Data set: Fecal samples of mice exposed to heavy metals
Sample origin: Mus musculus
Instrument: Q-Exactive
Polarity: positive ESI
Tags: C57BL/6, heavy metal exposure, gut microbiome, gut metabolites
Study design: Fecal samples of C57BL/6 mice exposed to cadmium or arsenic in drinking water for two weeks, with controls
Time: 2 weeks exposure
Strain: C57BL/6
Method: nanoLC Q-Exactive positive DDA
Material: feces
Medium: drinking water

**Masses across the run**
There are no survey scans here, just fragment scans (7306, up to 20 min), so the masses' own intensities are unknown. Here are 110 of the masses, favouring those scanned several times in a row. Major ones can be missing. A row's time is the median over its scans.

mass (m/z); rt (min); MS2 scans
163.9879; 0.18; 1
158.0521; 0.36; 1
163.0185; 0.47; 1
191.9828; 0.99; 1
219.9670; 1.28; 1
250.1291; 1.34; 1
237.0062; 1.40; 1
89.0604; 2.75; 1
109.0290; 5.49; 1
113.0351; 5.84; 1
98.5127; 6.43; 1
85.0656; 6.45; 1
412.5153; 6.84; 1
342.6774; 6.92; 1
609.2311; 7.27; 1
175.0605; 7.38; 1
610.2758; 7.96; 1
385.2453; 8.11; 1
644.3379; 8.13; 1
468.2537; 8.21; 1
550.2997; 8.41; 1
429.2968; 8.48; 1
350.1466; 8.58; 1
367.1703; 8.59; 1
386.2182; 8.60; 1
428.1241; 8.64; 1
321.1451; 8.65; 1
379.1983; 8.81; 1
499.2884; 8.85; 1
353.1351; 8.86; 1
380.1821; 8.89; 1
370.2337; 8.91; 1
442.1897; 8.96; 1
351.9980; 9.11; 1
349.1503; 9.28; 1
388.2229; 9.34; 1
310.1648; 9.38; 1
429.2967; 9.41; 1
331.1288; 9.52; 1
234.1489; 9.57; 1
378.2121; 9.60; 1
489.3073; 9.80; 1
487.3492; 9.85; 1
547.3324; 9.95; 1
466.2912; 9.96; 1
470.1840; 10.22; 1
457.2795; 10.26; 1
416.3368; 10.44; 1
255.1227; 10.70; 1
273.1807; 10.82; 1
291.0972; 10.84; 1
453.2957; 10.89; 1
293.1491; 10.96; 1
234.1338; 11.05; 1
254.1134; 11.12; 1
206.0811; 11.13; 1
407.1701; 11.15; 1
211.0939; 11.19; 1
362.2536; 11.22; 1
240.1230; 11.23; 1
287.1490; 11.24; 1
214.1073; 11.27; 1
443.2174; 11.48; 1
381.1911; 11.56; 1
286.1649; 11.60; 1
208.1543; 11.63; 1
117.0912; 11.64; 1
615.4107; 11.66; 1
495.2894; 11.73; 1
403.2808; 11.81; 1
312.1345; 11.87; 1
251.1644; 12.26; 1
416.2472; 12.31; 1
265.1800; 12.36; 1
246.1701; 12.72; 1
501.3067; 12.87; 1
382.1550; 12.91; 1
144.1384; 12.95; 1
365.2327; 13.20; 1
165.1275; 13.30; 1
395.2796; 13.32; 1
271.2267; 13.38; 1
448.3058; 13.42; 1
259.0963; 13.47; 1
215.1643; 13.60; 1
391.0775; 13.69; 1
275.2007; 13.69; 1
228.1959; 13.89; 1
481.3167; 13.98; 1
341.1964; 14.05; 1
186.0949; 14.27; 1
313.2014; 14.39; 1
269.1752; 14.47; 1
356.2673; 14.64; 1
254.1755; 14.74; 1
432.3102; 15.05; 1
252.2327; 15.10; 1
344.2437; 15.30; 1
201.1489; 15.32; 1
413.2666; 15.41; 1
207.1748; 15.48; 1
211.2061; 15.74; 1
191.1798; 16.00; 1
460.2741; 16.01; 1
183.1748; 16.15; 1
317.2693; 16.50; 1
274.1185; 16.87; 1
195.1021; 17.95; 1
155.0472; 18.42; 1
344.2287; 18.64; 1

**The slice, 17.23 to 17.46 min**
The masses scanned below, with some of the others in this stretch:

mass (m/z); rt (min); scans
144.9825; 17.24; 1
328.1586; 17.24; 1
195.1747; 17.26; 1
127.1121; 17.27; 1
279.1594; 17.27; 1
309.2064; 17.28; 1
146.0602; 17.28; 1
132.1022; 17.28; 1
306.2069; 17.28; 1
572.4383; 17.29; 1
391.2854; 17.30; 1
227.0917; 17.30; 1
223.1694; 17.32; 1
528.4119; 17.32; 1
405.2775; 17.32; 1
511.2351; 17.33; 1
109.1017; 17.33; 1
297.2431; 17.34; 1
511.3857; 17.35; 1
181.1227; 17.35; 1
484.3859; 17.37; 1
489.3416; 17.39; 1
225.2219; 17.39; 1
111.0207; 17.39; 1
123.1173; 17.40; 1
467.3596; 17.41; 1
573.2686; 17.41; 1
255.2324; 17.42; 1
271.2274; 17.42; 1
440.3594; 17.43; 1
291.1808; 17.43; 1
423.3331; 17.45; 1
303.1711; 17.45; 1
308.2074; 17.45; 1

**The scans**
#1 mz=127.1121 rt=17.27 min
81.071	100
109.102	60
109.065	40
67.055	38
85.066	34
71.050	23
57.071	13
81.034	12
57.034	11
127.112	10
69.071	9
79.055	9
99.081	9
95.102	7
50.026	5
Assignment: Likely formula C8H14O ([M+H]+, ion C8H15O+).
Assigned peaks:
  m/z 57.034 C3H5O+ (C5H10 lost)
  m/z 57.071 C4H9+ (C4H6O lost)
  m/z 67.055 C5H7+ (C3H8O lost)
  m/z 69.071 C5H9+ (C3H6O lost)
  m/z 71.050 C4H7O+ (C4H8 lost)
  m/z 79.055 C6H7+
  m/z 81.071 C6H9+ (C2H6O lost)
  m/z 85.066 C5H9O+ (C3H6 lost)
  m/z 99.081 C6H11O+ (C2H4 lost)
  m/z 109.102 C8H13+ (H2O lost)
  m/z 127.112 C8H15O+ (precursor)

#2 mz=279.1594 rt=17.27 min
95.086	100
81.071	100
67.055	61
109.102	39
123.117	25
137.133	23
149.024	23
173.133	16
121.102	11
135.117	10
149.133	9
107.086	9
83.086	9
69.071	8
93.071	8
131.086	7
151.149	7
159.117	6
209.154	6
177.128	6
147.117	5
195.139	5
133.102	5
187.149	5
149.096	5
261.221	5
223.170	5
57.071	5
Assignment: Likely formula C16H22O4 ([M+H]+, ion C16H23O4+).
Assigned peaks:
  m/z 57.071 C4H9+
  m/z 67.055 C5H7+
  m/z 69.071 C5H9+
  m/z 81.071 C6H9+
  m/z 83.086 C6H11+
  m/z 93.071 C7H9+
  m/z 95.086 C7H11+
  m/z 107.086 C8H11+
  m/z 109.102 C8H13+
  m/z 121.102 C9H13+
  m/z 123.117 C9H15+
  m/z 131.086 C10H11+
  m/z 133.102 C10H13+
  m/z 135.117 C10H15+
  m/z 137.133 C10H17+
  m/z 147.117 C11H15+
  m/z 149.024 C8H5O3+
  m/z 149.096 C10H13O+
  m/z 149.133 C11H17+
  m/z 151.149 C11H19+
  m/z 159.117 C12H15+
  m/z 173.133 C13H17+
  m/z 177.128 C12H17O+
  m/z 187.149 C14H19+ (C2H4O4 lost)
  m/z 195.139 C12H19O2+ (C4H4O2 lost)
  m/z 209.154 C13H21O2+ (C3H2O2 lost)
  m/z 223.170 C14H23O2+ (C2O2 lost)

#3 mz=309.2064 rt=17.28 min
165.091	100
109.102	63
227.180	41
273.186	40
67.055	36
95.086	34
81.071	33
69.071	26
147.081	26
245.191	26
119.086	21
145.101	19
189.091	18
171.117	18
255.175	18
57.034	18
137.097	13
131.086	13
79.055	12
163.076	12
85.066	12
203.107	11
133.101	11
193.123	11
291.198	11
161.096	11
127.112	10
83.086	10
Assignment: Ion formula C18H29O4+; adduct and structure open.
Assigned peaks:
  m/z 57.034 C3H5O+
  m/z 67.055 C5H7+
  m/z 69.071 C5H9+
  m/z 79.055 C6H7+
  m/z 81.071 C6H9+
  m/z 83.086 C6H11+
  m/z 85.066 C5H9O+
  m/z 95.086 C7H11+
  m/z 109.102 C8H13+
  m/z 119.086 C9H11+
  m/z 127.112 C8H15O+
  m/z 131.086 C10H11+
  m/z 133.101 C10H13+
  m/z 137.097 C9H13O+
  m/z 145.101 C11H13+
  m/z 147.081 C10H11O+
  m/z 161.096 C11H13O+
  m/z 163.076 C10H11O2+
  m/z 165.091 C10H13O2+
  m/z 193.123 C12H17O2+
  m/z 227.180 C17H23+
  m/z 245.191 C17H25O+ (CH2O2 + H2O lost)
  m/z 255.175 C18H23O+ (3 H2O lost)
  m/z 273.186 C18H25O2+ (2 H2O lost)
  m/z 291.198 C18H27O3+ (H2O lost)

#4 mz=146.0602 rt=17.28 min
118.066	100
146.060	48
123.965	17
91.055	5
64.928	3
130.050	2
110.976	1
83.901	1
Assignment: Ion formula C9H8NO+; adduct and structure open.
Assigned peaks:
  m/z 91.055 C7H7+ (C2HNO lost)
  m/z 118.066 C8H8N+ (CO lost)
  m/z 146.060 C9H8NO+ (precursor)

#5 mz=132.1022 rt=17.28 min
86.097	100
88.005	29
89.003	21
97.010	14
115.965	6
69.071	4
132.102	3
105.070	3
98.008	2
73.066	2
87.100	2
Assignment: Likely formula C6H13NO2 ([M+H]+, ion C6H14NO2+).
Assigned peaks:
  m/z 86.097 C5H12N+ (CH2O2 lost)
  m/z 132.102 C6H14NO2+ (precursor)
Candidates for C6H13NO2 [M+H]+, with the chance of each:
  Leucine, CC(C)CC(N)C(=O)O (0.13)
  Isoleucine, CCC(C)C(N)C(=O)O (0.06)
  Norleucine, CCCCC(N)C(=O)O (0.04)
  none of these (0.77)

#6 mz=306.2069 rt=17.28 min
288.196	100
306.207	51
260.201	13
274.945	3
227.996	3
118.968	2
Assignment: Likely formula C18H27NO3 ([M+H]+, ion C18H28NO3+).
Assigned peaks:
  m/z 260.201 C17H26NO+ (CH2O2 lost)
  m/z 288.196 C18H26NO2+ (H2O lost)
  m/z 306.207 C18H28NO3+ (precursor)
Candidates for C18H27NO3 [M+H]+, with the chance of each:
  COc1cc2c(cc1O)CCN1CC(CC(C)C)C(O)CC21 (0.14)
  CC(C)CC1CN2CCc3cc(O)c(CO)cc3C2CC1O (0.05)
  CC(C)CC1CN2CCc3cc(CO)c(O)cc3C2CC1O (0.04)
  none of these (0.77)

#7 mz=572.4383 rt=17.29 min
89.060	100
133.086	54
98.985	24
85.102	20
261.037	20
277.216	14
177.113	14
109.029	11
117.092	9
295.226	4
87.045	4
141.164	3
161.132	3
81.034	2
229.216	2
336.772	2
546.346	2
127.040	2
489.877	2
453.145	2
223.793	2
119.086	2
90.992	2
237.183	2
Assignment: Likely formula C28H58O10 ([M+NH4]+, ion C28H62NO10+). This scan alone may not settle the call.
Assigned peaks:
  m/z 85.102 C6H13+
  m/z 89.060 C4H9O2+
  m/z 109.029 C6H5O2+
  m/z 117.092 C6H13O2+
  m/z 133.086 C6H13O3+
  m/z 177.113 C8H17O4+
  m/z 277.216 C18H29O2+
Candidates for C28H58O10 [M+NH4]+, with the chance of each:
  CCCCCCCCCCOCCOCCOCCOCCOCCOCCOCCOCCOCCO (0.43)
  CC(C)CCCCCCCOCCOCCOCCOCCOCCOCCOCCOCCOCCO (0.03)
  none of these (0.54)

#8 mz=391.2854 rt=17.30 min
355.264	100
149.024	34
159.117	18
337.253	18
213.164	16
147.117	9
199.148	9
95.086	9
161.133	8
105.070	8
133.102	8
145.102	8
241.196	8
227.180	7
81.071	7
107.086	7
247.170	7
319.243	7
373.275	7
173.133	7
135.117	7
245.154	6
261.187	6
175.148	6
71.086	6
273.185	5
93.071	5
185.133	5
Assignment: Likely formula C24H38O4 ([M+H]+, ion C24H39O4+). Likely class: Steroids and steroid derivatives.
Assigned peaks:
  m/z 71.086 C5H11+
  m/z 81.071 C6H9+
  m/z 93.071 C7H9+
  m/z 95.086 C7H11+
  m/z 105.070 C8H9+
  m/z 107.086 C8H11+
  m/z 133.102 C10H13+
  m/z 135.117 C10H15+
  m/z 145.102 C11H13+
  m/z 147.117 C11H15+
  m/z 149.024 C8H5O3+
  m/z 159.117 C12H15+
  m/z 161.133 C12H17+
  m/z 173.133 C13H17+
  m/z 175.148 C13H19+
  m/z 185.133 C14H17+
  m/z 199.148 C15H19+
  m/z 213.164 C16H21+
  m/z 227.180 C17H23+
  m/z 241.196 C18H25+
  m/z 245.154 C16H21O2+
  m/z 247.170 C16H23O2+
  m/z 261.187 C17H25O2+
  m/z 273.185 C18H25O2+
  m/z 319.243 C24H31+
  m/z 337.253 C24H33O+ (3 H2O lost)
  m/z 355.264 C24H35O2+ (2 H2O lost)
  m/z 373.275 C24H37O3+ (H2O lost)
Candidates for C24H38O4 [M+H]+, with the chance of each:
  CC(CCC(=O)O)C1CCC2C3CC(=O)C4CC(O)CCC4(C)C3CCC12C (0.09)
  3beta,7beta-Dihydroxychol-5-en-24-oic Acid, CC(CCC(=O)O)C1CCC2C3C(O)C=C4CC(O)CCC4(C)C3CCC12C (0.05)
  none of these (0.86)

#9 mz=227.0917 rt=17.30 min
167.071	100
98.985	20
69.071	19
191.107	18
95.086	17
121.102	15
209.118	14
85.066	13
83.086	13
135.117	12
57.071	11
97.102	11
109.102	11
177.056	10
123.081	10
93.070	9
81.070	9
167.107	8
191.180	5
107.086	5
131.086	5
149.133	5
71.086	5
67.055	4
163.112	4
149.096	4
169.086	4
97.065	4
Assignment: Likely formula C11H14O5 ([M+H]+, ion C11H15O5+).
Assigned peaks:
  m/z 57.071 C4H9+
  m/z 67.055 C5H7+
  m/z 69.071 C5H9+
  m/z 71.086 C5H11+
  m/z 81.070 C6H9+
  m/z 83.086 C6H11+
  m/z 85.066 C5H9O+
  m/z 93.070 C7H9+
  m/z 95.086 C7H11+
  m/z 97.102 C7H13+
  m/z 107.086 C8H11+
  m/z 109.102 C8H13+
  m/z 121.102 C9H13+
  m/z 123.081 C8H11O+
  m/z 131.086 C10H11+ (CH4O5 lost)
  m/z 149.096 C10H13O+ (CH2O4 lost)
  m/z 167.071 C9H11O3+ (C2H4O2 lost)
  m/z 177.056 C10H9O3+

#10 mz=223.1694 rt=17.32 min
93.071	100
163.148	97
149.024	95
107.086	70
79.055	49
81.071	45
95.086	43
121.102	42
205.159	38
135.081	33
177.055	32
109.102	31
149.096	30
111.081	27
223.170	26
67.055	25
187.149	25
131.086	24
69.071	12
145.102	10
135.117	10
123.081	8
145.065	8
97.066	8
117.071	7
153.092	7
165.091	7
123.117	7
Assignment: Ion formula C14H23O2+; adduct and structure open.
Assigned peaks:
  m/z 67.055 C5H7+
  m/z 69.071 C5H9+
  m/z 79.055 C6H7+
  m/z 81.071 C6H9+
  m/z 93.071 C7H9+
  m/z 95.086 C7H11+
  m/z 97.066 C6H9O+
  m/z 107.086 C8H11+
  m/z 109.102 C8H13+
  m/z 111.081 C7H11O+
  m/z 117.071 C9H9+
  m/z 121.102 C9H13+
  m/z 123.081 C8H11O+
  m/z 123.117 C9H15+
  m/z 135.081 C9H11O+ (C5H12O lost)
  m/z 135.117 C10H15+ (C4H8O2 lost)
  m/z 145.102 C11H13+
  m/z 149.096 C10H13O+ (C4H10O lost)
  m/z 153.092 C9H13O2+ (C5H10 lost)
  m/z 163.148 C12H19+ (C2H4O2 lost)
  m/z 165.091 C10H13O2+ (C4H10 lost)
  m/z 187.149 C14H19+ (2 H2O lost)
  m/z 205.159 C14H21O+ (H2O lost)
  m/z 223.170 C14H23O2+ (precursor)

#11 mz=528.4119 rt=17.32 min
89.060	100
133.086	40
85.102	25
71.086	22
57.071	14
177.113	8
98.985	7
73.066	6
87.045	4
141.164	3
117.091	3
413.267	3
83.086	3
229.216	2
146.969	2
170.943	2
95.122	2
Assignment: Likely CCCCCCCCCCOCCOCCOCCOCCOCCOCCOCCOCCO or a close isomer (C26H54O9, [M+NH4]+).
Assigned peaks:
  m/z 57.071 C4H9+
  m/z 71.086 C5H11+
  m/z 73.066 C4H9O+
  m/z 85.102 C6H13+
  m/z 89.060 C4H9O2+
  m/z 133.086 C6H13O3+
  m/z 177.113 C8H17O4+

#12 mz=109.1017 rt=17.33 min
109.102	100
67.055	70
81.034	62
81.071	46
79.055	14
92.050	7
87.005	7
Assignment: Ion formula C8H13+; adduct and structure open.
Assigned peaks:
  m/z 67.055 C5H7+ (C3H6 lost)
  m/z 79.055 C6H7+ (C2H6 lost)
  m/z 81.071 C6H9+ (C2H4 lost)
  m/z 109.102 C8H13+ (precursor)

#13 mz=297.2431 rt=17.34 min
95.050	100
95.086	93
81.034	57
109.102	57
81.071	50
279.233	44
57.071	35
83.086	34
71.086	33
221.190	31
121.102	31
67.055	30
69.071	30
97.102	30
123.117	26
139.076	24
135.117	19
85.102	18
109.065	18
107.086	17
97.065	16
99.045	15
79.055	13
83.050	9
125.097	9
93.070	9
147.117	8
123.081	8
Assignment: Ion formula C18H33O3+; adduct and structure open.
Assigned peaks:
  m/z 57.071 C4H9+
  m/z 67.055 C5H7+
  m/z 69.071 C5H9+
  m/z 71.086 C5H11+
  m/z 79.055 C6H7+
  m/z 81.034 C5H5O+
  m/z 81.071 C6H9+
  m/z 83.050 C5H7O+
  m/z 83.086 C6H11+
  m/z 85.102 C6H13+
  m/z 93.070 C7H9+
  m/z 95.050 C6H7O+
  m/z 95.086 C7H11+
  m/z 97.065 C6H9O+
  m/z 97.102 C7H13+
  m/z 99.045 C5H7O2+
  m/z 107.086 C8H11+
  m/z 109.065 C7H9O+
  m/z 109.102 C8H13+
  m/z 121.102 C9H13+
  m/z 123.081 C8H11O+
  m/z 123.117 C9H15+
  m/z 125.097 C8H13O+
  m/z 135.117 C10H15+
  m/z 139.076 C8H11O2+
  m/z 147.117 C11H15+
  m/z 221.190 C15H25O+ (C3H8O2 lost)
  m/z 279.233 C18H31O2+ (H2O lost)

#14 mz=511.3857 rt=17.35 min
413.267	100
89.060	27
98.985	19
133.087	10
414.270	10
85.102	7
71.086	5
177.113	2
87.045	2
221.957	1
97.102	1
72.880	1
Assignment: Elutes with scan 11, and together they fit one molecule, C26H54O9, as [M+NH4]+ there and [M+H]+ here. The ion is then C26H55O9+.

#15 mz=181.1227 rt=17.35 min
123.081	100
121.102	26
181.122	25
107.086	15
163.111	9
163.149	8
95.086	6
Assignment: Ion formula C11H17O2+; adduct and structure open.
Assigned peaks:
  m/z 95.086 C7H11+ (C4H6O2 lost)
  m/z 107.086 C8H11+ (C3H6O2 lost)
  m/z 121.102 C9H13+ (C2H4O2 lost)
  m/z 123.081 C8H11O+ (C3H6O lost)
  m/z 181.122 C11H17O2+ (precursor)

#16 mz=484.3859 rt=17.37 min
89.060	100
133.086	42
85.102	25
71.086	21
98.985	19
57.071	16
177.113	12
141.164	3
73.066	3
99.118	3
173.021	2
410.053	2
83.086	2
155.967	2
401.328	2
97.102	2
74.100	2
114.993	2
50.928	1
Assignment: Tentatively CCCCCCCCCCOCCOCCOCCOCCOCCOCCOCCO or a related isomer (C24H50O8, [M+NH4]+).
Assigned peaks:
  m/z 57.071 C4H9+
  m/z 71.086 C5H11+
  m/z 85.102 C6H13+
  m/z 89.060 C4H9O2+
  m/z 133.086 C6H13O3+
  m/z 177.113 C8H17O4+

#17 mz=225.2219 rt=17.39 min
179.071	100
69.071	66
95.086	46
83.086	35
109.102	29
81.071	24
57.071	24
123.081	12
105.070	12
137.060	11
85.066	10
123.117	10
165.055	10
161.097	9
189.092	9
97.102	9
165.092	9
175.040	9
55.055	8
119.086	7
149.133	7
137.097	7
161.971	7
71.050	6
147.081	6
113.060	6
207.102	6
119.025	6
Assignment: Likely formula C15H28O ([M+H]+, ion C15H29O+).
Assigned peaks:
  m/z 55.055 C4H7+
  m/z 57.071 C4H9+
  m/z 69.071 C5H9+
  m/z 71.050 C4H7O+
  m/z 81.071 C6H9+
  m/z 83.086 C6H11+
  m/z 85.066 C5H9O+
  m/z 95.086 C7H11+
  m/z 97.102 C7H13+
  m/z 109.102 C8H13+
  m/z 123.117 C9H15+

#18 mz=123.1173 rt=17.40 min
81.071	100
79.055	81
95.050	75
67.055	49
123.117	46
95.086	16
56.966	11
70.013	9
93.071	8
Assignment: Ion formula C9H15+; adduct and structure open.
Assigned peaks:
  m/z 67.055 C5H7+ (C4H8 lost)
  m/z 79.055 C6H7+ (C3H8 lost)
  m/z 81.071 C6H9+ (C3H6 lost)
  m/z 93.071 C7H9+ (C2H6 lost)
  m/z 95.086 C7H11+ (C2H4 lost)
  m/z 123.117 C9H15+ (precursor)

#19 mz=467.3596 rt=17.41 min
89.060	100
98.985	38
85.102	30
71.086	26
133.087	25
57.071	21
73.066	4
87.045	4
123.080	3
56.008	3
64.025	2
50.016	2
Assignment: Elutes with scan 16, and the two masses fit one molecule, C24H50O8, as [M+NH4]+ there and [M+H]+ here. So this ion is probably C24H51O8+.
Assigned peaks:
  m/z 57.071 C4H9+
  m/z 71.086 C5H11+
  m/z 85.102 C6H13+
  m/z 89.060 C4H9O2+
  m/z 133.087 C6H13O3+

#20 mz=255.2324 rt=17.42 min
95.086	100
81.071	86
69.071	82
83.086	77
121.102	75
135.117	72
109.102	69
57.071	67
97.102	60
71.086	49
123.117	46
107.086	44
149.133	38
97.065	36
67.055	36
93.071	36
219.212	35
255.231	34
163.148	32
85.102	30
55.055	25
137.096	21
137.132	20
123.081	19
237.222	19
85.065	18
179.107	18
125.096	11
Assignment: Ion formula C16H31O2+; adduct and structure open.
Assigned peaks:
  m/z 55.055 C4H7+
  m/z 57.071 C4H9+
  m/z 67.055 C5H7+
  m/z 69.071 C5H9+
  m/z 71.086 C5H11+
  m/z 81.071 C6H9+
  m/z 83.086 C6H11+
  m/z 85.065 C5H9O+
  m/z 85.102 C6H13+
  m/z 93.071 C7H9+
  m/z 95.086 C7H11+
  m/z 97.065 C6H9O+
  m/z 97.102 C7H13+
  m/z 107.086 C8H11+
  m/z 109.102 C8H13+
  m/z 121.102 C9H13+
  m/z 123.081 C8H11O+
  m/z 123.117 C9H15+
  m/z 125.096 C8H13O+
  m/z 135.117 C10H15+
  m/z 137.096 C9H13O+
  m/z 137.132 C10H17+
  m/z 219.212 C16H27+ (2 H2O lost)
  m/z 237.222 C16H29O+ (H2O lost)
  m/z 255.231 C16H31O2+ (precursor)

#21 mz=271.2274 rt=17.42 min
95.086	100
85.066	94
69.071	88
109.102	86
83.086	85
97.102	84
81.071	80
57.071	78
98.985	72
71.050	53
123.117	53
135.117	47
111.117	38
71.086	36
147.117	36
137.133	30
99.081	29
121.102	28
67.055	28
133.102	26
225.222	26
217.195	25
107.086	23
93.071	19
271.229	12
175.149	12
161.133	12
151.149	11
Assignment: Level 3: related to FA 14:1, with +C2H4O (+44.0262 Da). 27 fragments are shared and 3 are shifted. Formula C16H30O3, [M+H]+. The link is tentative.
Assigned peaks:
  m/z 57.071 C4H9+
  m/z 67.055 C5H7+
  m/z 69.071 C5H9+
  m/z 71.050 C4H7O+
  m/z 71.086 C5H11+
  m/z 81.071 C6H9+
  m/z 83.086 C6H11+
  m/z 85.066 C5H9O+
  m/z 93.071 C7H9+
  m/z 95.086 C7H11+
  m/z 97.102 C7H13+
  m/z 99.081 C6H11O+
  m/z 107.086 C8H11+
  m/z 109.102 C8H13+
  m/z 111.117 C8H15+
  m/z 121.102 C9H13+
  m/z 123.117 C9H15+
  m/z 135.117 C10H15+
  m/z 137.133 C10H17+
  m/z 271.229 C16H31O3+ (precursor)

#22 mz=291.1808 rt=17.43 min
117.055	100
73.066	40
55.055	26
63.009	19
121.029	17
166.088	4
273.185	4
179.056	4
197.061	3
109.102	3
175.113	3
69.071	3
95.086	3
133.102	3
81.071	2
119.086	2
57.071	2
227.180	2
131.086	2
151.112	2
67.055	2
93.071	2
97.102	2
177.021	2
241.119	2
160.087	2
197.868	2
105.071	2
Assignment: Likely formula C14H26O6 ([M+H]+, ion C14H27O6+).
Assigned peaks:
  m/z 55.055 C4H7+
  m/z 63.009 CH3O3+
  m/z 73.066 C4H9O+
  m/z 117.055 C5H9O3+
  m/z 121.029 C7H5O2+
Candidates for C14H26O6 [M+H]+, with the chance of each:
  CC(OC(=O)OC(C)(C)C)C(C)OC(=O)OC(C)(C)C (0.08)
  CC(C)COC(=O)OC(C)C(C)OC(=O)OCC(C)C (0.04)
  butan-2-yl 3-butan-2-yloxycarbonyloxybutan-2-yl carbonate, CCC(C)OC(=O)OC(C)C(C)OC(=O)OC(C)CC (0.04)
  none of these (0.84)

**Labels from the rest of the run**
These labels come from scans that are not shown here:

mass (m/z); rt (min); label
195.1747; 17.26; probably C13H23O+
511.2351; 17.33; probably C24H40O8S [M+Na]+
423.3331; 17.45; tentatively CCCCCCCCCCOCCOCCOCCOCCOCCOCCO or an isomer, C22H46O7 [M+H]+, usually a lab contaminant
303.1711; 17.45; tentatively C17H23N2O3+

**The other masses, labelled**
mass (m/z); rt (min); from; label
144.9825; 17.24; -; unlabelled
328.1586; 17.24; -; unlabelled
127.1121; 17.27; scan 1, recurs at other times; probably C8H14O [M+H]+ (perhaps background, or a peak's tail)
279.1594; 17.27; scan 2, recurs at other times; probably C16H22O4 [M+H]+ (perhaps background, or a peak's tail)
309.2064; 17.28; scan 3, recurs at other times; C18H29O4+ (perhaps background, or a peak's tail)
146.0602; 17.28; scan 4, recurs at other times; C9H8NO+ (perhaps background, or a peak's tail)
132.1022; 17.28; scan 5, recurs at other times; probably C6H13NO2 [M+H]+ (perhaps background, or a peak's tail)
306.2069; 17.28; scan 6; probably C18H27NO3 [M+H]+
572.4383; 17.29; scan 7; probably C28H58O10 [M+NH4]+
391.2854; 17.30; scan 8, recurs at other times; probably C24H38O4 [M+H]+ (perhaps background, or a peak's tail)
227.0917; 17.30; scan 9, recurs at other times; probably C11H14O5 [M+H]+ (perhaps background, or a peak's tail)
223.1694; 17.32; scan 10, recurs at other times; C14H23O2+ (perhaps background, or a peak's tail)
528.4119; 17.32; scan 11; likely CCCCCCCCCCOCCOCCOCCOCCOCCOCCOCCOCCO or an isomer, C26H54O9 [M+NH4]+, usually a lab contaminant
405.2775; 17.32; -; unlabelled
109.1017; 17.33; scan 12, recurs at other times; C8H13+ (perhaps background, or a peak's tail)
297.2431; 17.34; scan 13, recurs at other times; C18H33O3+ (perhaps background, or a peak's tail)
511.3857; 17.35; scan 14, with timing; probably [M+H]+ of the molecule that gives 528.4119 (likely CCCCCCCCCCOCCOCCOCCOCCOCCOCCOCCOCCO or an isomer), usually a lab contaminant
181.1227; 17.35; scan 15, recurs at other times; C11H17O2+ (perhaps background, or a peak's tail)
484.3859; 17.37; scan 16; tentatively CCCCCCCCCCOCCOCCOCCOCCOCCOCCOCCO or an isomer, C24H50O8 [M+NH4]+, usually a lab contaminant
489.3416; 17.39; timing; probably [M+Na]+ of the molecule that gives 484.3859 (tentatively CCCCCCCCCCOCCOCCOCCOCCOCCOCCOCCO or an isomer), usually a lab contaminant
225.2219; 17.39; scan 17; probably C15H28O [M+H]+
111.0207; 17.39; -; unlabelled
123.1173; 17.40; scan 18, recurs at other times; C9H15+ (perhaps background, or a peak's tail)
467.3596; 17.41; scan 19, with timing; probably [M+H]+ of the molecule that gives 484.3859 (tentatively CCCCCCCCCCOCCOCCOCCOCCOCCOCCOCCO or an isomer), usually a lab contaminant
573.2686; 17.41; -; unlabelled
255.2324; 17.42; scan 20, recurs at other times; C16H31O2+ (perhaps background, or a peak's tail)
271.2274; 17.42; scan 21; probably C16H30O3 [M+H]+
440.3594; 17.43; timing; probably [M+NH4]+ of the molecule that gives 423.3331 (tentatively CCCCCCCCCCOCCOCCOCCOCCOCCOCCO or an isomer), usually a lab contaminant
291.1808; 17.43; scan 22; probably C14H26O6 [M+H]+
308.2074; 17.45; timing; probably [M+NH4]+ of the molecule that gives 291.1808 (C14H26O6)

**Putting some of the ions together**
- At 17.32 min, 2 masses probably come from one molecule, likely CCCCCCCCCCOCCOCCOCCOCCOCCOCCOCCOCCO or an isomer (C26H54O9), usually a lab contaminant: 528.4119 [M+NH4]+ and 511.3857 [M+H]+.
- At 17.37 min, 3 masses probably come from one molecule, tentatively CCCCCCCCCCOCCOCCOCCOCCOCCOCCOCCO or an isomer (C24H50O8), usually a lab contaminant: 484.3859 [M+NH4]+, 467.3596 [M+H]+ and 489.3416 [M+Na]+.
- At 17.43 min, 2 masses probably come from one molecule, C14H26O6: 291.1808 [M+H]+ and 308.2074 [M+NH4]+.
- At 17.45 min, 2 masses probably come from one molecule, tentatively CCCCCCCCCCOCCOCCOCCOCCOCCOCCO or an isomer (C22H46O7), usually a lab contaminant: 423.3331 [M+H]+ and 440.3594 [M+NH4]+.